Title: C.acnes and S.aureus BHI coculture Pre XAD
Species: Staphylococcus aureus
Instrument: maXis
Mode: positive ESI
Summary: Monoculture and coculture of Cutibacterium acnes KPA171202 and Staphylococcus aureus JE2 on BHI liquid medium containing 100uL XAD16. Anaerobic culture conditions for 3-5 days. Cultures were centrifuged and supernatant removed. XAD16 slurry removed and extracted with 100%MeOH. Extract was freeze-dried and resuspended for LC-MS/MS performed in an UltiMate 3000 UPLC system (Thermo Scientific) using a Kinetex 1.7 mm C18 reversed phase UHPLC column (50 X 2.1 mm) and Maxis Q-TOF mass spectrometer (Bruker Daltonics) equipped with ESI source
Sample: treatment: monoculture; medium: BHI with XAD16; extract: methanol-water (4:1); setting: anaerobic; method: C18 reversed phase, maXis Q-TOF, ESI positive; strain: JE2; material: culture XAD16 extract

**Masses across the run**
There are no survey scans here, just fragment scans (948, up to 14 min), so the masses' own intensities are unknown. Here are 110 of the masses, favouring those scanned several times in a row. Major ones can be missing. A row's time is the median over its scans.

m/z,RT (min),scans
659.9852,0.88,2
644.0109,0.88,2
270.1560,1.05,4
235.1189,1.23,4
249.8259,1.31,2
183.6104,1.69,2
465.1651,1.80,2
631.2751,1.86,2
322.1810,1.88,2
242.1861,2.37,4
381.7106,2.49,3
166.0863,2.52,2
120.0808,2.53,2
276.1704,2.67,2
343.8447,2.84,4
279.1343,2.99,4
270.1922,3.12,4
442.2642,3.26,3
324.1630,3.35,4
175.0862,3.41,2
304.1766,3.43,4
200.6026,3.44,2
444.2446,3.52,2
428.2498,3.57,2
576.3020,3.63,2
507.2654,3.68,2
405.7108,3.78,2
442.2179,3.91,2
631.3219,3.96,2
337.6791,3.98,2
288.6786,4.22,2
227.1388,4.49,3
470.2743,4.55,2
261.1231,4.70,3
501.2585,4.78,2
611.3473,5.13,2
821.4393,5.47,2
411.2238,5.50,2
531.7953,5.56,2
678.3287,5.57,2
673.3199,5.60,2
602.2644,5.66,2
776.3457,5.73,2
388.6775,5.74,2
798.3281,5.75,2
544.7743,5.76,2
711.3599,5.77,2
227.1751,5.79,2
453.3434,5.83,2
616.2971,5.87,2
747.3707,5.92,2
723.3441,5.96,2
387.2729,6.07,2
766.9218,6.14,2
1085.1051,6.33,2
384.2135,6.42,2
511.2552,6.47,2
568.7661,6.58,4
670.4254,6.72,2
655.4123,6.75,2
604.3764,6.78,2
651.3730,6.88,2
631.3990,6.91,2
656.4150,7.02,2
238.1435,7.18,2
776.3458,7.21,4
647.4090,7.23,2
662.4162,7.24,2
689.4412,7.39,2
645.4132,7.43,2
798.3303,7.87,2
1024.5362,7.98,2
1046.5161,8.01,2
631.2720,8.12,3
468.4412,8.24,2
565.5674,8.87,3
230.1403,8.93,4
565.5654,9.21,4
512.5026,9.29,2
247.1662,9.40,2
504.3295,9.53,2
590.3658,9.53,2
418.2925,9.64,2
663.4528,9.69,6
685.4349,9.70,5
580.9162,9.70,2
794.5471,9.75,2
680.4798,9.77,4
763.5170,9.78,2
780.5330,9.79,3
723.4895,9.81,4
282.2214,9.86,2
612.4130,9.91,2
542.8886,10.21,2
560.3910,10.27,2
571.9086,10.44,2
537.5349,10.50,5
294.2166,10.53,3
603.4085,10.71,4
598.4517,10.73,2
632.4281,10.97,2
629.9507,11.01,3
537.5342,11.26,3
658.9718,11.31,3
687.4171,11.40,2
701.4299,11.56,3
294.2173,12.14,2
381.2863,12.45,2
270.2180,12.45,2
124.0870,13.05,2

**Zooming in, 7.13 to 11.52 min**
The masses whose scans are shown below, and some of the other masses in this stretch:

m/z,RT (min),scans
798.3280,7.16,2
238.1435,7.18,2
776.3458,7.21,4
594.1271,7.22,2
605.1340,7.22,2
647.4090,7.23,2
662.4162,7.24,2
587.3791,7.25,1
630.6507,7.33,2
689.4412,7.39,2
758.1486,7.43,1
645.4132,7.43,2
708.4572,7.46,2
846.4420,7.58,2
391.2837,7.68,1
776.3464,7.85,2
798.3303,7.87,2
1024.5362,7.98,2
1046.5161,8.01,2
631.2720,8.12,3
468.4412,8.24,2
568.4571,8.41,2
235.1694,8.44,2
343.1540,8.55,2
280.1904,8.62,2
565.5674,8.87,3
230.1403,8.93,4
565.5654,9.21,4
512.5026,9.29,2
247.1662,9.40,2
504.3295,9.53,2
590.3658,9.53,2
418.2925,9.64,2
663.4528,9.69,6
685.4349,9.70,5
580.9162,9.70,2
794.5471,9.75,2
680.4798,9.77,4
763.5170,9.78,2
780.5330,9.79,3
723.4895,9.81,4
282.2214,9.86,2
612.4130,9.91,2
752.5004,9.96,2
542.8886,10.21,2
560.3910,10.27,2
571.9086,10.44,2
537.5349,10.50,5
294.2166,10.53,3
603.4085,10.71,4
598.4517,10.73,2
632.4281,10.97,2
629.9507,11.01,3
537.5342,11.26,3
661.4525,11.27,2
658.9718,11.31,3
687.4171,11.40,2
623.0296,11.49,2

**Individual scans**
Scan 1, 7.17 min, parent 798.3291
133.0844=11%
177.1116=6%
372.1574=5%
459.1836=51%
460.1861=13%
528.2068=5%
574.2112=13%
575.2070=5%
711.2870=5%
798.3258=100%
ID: Ion C35H49N7NaO13+, likely [M+Na]+ of C35H49N7O13; structure open. This ion alone may not settle the call.

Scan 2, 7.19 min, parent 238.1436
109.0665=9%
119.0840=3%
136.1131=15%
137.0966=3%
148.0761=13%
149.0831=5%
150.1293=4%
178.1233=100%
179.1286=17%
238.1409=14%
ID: Mass differences fit C2H4O2 to 178.1233. Ion C13H20NO3+, likely [M+H]+ of C13H19NO3; structure open. A better scan would help confirm this.

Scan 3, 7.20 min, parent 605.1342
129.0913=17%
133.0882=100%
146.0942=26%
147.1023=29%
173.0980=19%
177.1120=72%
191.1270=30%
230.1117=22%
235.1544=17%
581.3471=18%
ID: Fragments with one fitting formula: 147.1023 C7H15O3+, 129.0913 C7H13O2+. No confident formula. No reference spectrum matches.

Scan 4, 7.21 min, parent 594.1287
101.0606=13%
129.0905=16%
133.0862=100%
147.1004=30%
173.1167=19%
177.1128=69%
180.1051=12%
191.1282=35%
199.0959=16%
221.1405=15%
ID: Fragments with one fitting formula: 133.0862 C6H13O3+. No confident formula. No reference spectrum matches.

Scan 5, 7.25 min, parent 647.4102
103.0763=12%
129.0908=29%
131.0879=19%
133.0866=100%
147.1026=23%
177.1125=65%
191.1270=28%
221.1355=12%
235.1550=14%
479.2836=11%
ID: Fragments with one fitting formula: 133.0866 C6H13O3+. No confident formula. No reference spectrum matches.

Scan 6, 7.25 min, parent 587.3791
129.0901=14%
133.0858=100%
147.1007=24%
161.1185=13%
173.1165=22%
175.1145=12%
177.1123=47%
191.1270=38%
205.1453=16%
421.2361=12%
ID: No confident formula. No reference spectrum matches.

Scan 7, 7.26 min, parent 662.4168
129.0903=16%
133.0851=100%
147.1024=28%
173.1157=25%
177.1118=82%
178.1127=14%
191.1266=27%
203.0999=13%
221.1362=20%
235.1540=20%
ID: No confident formula. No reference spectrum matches.

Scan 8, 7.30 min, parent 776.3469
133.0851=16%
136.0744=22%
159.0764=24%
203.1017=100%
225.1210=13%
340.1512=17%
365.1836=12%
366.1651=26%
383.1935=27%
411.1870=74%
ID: Appears at about the same time as scan 1, and the two masses fit one molecule, C35H49N7O13, as [M+Na]+ there and [M+H]+ here. The ion is then C35H50N7O13+.

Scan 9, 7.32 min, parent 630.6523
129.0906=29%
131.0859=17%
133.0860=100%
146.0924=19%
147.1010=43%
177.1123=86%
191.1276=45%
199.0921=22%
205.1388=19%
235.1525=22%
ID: Fragments with one fitting formula: 146.0924 C5H12N3O2+, 133.0860 C6H13O3+, 131.0859 C10H11+. No confident formula. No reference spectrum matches.

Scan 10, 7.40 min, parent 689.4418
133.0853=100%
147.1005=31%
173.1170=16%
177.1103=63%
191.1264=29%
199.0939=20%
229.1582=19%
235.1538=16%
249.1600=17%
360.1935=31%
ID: No confident formula. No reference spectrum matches.

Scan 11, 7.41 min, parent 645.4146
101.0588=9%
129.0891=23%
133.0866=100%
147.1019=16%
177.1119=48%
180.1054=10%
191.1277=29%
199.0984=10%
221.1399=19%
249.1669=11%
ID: Fragments with one fitting formula: 147.1019 C7H15O3+, 133.0866 C6H13O3+. No confident formula. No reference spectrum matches.

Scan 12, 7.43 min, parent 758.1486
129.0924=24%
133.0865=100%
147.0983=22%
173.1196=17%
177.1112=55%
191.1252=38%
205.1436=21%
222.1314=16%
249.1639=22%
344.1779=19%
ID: Fragments with one fitting formula: 133.0865 C6H13O3+. No confident formula. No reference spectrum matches.

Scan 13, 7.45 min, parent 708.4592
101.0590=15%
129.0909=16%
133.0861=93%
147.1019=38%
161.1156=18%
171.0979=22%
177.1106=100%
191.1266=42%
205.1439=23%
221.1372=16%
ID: Fragments with one fitting formula: 147.1019 C7H15O3+, 133.0861 C6H13O3+. No confident formula. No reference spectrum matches.

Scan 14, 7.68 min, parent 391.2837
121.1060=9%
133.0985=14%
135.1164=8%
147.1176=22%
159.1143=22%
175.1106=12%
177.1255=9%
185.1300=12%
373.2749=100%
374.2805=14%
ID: Composition C24H39O4+; not identified further.
Chance of each structure for C24H38O4 [M+H]+: 3a,7k-chenodeoxy-cholic-acid, CC(CCC(=O)O)C1CCC2C3C(=O)CC4CC(O)CCC4(C)C3CCC12C, p=0.06; CC1=CC2CC(C)=C(CCC3(C)CCC(C(C)C(=O)O)OO3)C(C)(C)C2CC1, p=0.04; 12-Ketolithocholic acid, CC(CCC(=O)O)C1CCC2C3CCC4CC(O)CCC4(C)C3CC(=O)C12C, p=0.03; something else, p=0.87

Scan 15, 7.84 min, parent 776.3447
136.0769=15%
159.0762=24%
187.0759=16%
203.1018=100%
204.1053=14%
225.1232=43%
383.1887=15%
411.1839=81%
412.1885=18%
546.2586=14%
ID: Ion C35H50N7O13+, likely [M+H]+ of C35H49N7O13; structure open. Class: Polypeptides. A better scan would help confirm this.

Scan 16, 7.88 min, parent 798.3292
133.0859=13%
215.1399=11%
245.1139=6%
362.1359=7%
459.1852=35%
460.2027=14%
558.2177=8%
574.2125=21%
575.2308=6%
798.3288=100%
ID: Appears at about the same time as scan 15, and together they fit one molecule, C35H49N7O13, as [M+H]+ there and [M+Na]+ here. The ion is then C35H49N7NaO13+.

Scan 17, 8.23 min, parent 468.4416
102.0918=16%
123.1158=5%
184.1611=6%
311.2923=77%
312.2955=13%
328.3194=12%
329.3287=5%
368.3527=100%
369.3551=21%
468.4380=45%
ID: [M+H]+ of C29H57NO3; a weak lead is CCCCCCCCCCCCCCCCCC(=O)OCCN1C(C)(C)CC(O)CC1(C)C or something close to it. A better scan would help confirm this.

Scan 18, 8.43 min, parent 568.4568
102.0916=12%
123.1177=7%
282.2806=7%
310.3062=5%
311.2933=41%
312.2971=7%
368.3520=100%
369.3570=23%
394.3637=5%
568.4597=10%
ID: Ion C33H62NO6+, likely [M+H]+ of C33H61NO6; structure open.
Chance of each structure for C33H61NO6 [M+H]+: CCCCCCCCCCCCCCCCCC(=O)OCCN1C(C)(C)CC(OC(=O)CCC(=O)O)CC1(C)C (in silico), p=0.21; something else, p=0.79

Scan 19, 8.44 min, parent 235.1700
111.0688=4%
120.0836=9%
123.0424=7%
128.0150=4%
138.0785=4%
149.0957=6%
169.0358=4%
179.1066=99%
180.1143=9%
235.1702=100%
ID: Mass differences fit C4H8 to 179.1066. Assigned ions: 179.1066 C11H15O2+, 149.0957 C10H13O+. [M+H]+ of C15H22O2, probably 3,5-Ditert-butyl-4-hydroxybenzaldehyde, CC(C)(C)c1cc(C=O)cc(C(C)(C)C)c1O.
Chance of each structure for C15H22O2 [M+H]+: 3,5-Ditert-butyl-4-hydroxybenzaldehyde, CC(C)(C)c1cc(C=O)cc(C(C)(C)C)c1O, p=0.89; 3,5-Di-tert-butylsalicylaldehyde, CC(C)(C)c1cc(C=O)c(O)c(C(C)(C)C)c1, p=0.05; something else, p=0.06

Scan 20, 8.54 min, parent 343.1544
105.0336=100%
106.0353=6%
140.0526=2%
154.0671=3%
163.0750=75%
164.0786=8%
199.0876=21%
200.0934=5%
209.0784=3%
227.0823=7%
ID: Assigned ions: 163.0750 C10H11O2+, 105.0336 C7H5O+. [M+H]+ of C20H22O5; best candidate, uncertain: Di(propylene glycol) dibenzoate, CC(COCC(C)OC(=O)c1ccccc1)OC(=O)c1ccccc1. Class: Benzene and substituted derivatives.
Chance of each structure for C20H22O5 [M+H]+: Di(propylene glycol) dibenzoate, CC(COCC(C)OC(=O)c1ccccc1)OC(=O)c1ccccc1, p=0.51; 2-(2-benzoyloxypropoxy)propyl benzoate, CC(COC(=O)c1ccccc1)OCC(C)OC(=O)c1ccccc1, p=0.11; 3-(3-benzoyloxypropoxy)propyl benzoate, O=C(OCCCOCCCOC(=O)c1ccccc1)c1ccccc1, p=0.07; 2-(1-benzoyloxypropan-2-yloxy)propyl benzoate, CC(COC(=O)c1ccccc1)OC(C)COC(=O)c1ccccc1, p=0.06; something else, p=0.25

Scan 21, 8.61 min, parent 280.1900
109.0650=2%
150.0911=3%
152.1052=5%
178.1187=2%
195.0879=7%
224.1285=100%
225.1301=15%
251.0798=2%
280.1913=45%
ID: Mass differences fit C4H8 to 224.1285. Best ion formula, uncertain: C16H26NO3+. A better scan would help confirm this.

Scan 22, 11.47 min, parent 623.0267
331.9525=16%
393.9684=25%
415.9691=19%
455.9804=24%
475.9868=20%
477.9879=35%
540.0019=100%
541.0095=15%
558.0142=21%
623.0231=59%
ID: Reads as inorganic or metal-containing ion.

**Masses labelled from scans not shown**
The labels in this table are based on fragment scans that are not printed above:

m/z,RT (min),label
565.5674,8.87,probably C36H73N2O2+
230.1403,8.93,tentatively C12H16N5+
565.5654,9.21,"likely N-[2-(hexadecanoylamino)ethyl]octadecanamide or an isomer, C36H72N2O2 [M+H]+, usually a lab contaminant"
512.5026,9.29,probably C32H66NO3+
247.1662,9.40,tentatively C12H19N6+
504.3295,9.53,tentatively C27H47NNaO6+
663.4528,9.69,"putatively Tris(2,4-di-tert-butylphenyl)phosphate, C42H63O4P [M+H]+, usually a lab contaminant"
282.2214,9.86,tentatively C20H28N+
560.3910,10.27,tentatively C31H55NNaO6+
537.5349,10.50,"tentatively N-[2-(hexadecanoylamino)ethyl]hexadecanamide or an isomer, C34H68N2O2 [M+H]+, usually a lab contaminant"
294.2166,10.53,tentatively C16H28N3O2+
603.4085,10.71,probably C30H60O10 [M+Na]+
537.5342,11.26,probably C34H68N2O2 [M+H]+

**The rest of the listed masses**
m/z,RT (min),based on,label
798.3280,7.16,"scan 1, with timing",probably [M+Na]+ of the molecule that gives 776.3458 (C35H49N7O13)
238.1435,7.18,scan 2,probably C13H19NO3 [M+H]+
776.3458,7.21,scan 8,probably C35H49N7O13 [M+H]+
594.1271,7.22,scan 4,unknown
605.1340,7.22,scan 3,unknown
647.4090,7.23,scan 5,unknown
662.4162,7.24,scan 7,unknown
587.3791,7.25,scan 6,unknown
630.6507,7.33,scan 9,unknown
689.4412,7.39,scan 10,unknown
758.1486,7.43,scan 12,unknown
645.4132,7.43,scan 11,unknown
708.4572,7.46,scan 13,unknown
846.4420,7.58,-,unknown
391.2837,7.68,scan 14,C24H39O4+
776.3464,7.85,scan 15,probably C35H49N7O13 [M+H]+
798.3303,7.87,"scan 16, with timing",probably [M+Na]+ of the molecule that gives 776.3464 (C35H49N7O13)
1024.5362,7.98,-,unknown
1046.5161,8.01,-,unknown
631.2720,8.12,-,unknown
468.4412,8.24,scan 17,"tentatively CCCCCCCCCCCCCCCCCC(=O)OCCN1C(C)(C)CC(O)CC1(C)C or an isomer, C29H57NO3 [M+H]+, usually a lab contaminant"
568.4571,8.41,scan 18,probably C33H61NO6 [M+H]+
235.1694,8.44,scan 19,"likely 3,5-Ditert-butyl-4-hydroxybenzaldehyde, C15H22O2 [M+H]+, usually a lab contaminant"
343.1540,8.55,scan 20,"tentatively Di(propylene glycol) dibenzoate, C20H22O5 [M+H]+, usually a lab contaminant"
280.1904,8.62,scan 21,tentatively C16H26NO3+
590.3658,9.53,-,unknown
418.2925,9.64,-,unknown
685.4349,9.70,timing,"probably [M+Na]+ of the molecule that gives 663.4528 (putatively Tris(2,4-di-tert-butylphenyl)phosphate), usually a lab contaminant"
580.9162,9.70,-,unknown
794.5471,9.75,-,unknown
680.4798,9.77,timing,"probably [M+NH4]+ of the molecule that gives 663.4528 (putatively Tris(2,4-di-tert-butylphenyl)phosphate), usually a lab contaminant"
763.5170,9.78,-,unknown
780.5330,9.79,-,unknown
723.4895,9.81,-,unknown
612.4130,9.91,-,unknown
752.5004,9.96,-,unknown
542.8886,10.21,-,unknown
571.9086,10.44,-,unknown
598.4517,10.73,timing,probably [M+NH4]+ of the molecule that gives 603.4085 (C30H60O10)
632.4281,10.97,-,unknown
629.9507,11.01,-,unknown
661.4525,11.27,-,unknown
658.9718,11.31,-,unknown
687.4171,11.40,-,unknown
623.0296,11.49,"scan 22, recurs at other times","probably an inorganic or metal-containing ion (perhaps background, or a peak's tail)"

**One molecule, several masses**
- At 7.21 min, 2 masses probably come from one molecule, C35H49N7O13: 776.3458 [M+H]+ and 798.3280 [M+Na]+.
- At 7.85 min, 2 masses probably come from one molecule, C35H49N7O13: 776.3464 [M+H]+ and 798.3303 [M+Na]+.
- At 9.69 min, 3 masses probably come from one molecule, putatively Tris(2,4-di-tert-butylphenyl)phosphate (C42H63O4P), usually a lab contaminant: 663.4528 [M+H]+, 685.4349 [M+Na]+ and 680.4798 [M+NH4]+.
- At 10.71 min, 2 masses probably come from one molecule, C30H60O10: 603.4085 [M+Na]+ and 598.4517 [M+NH4]+.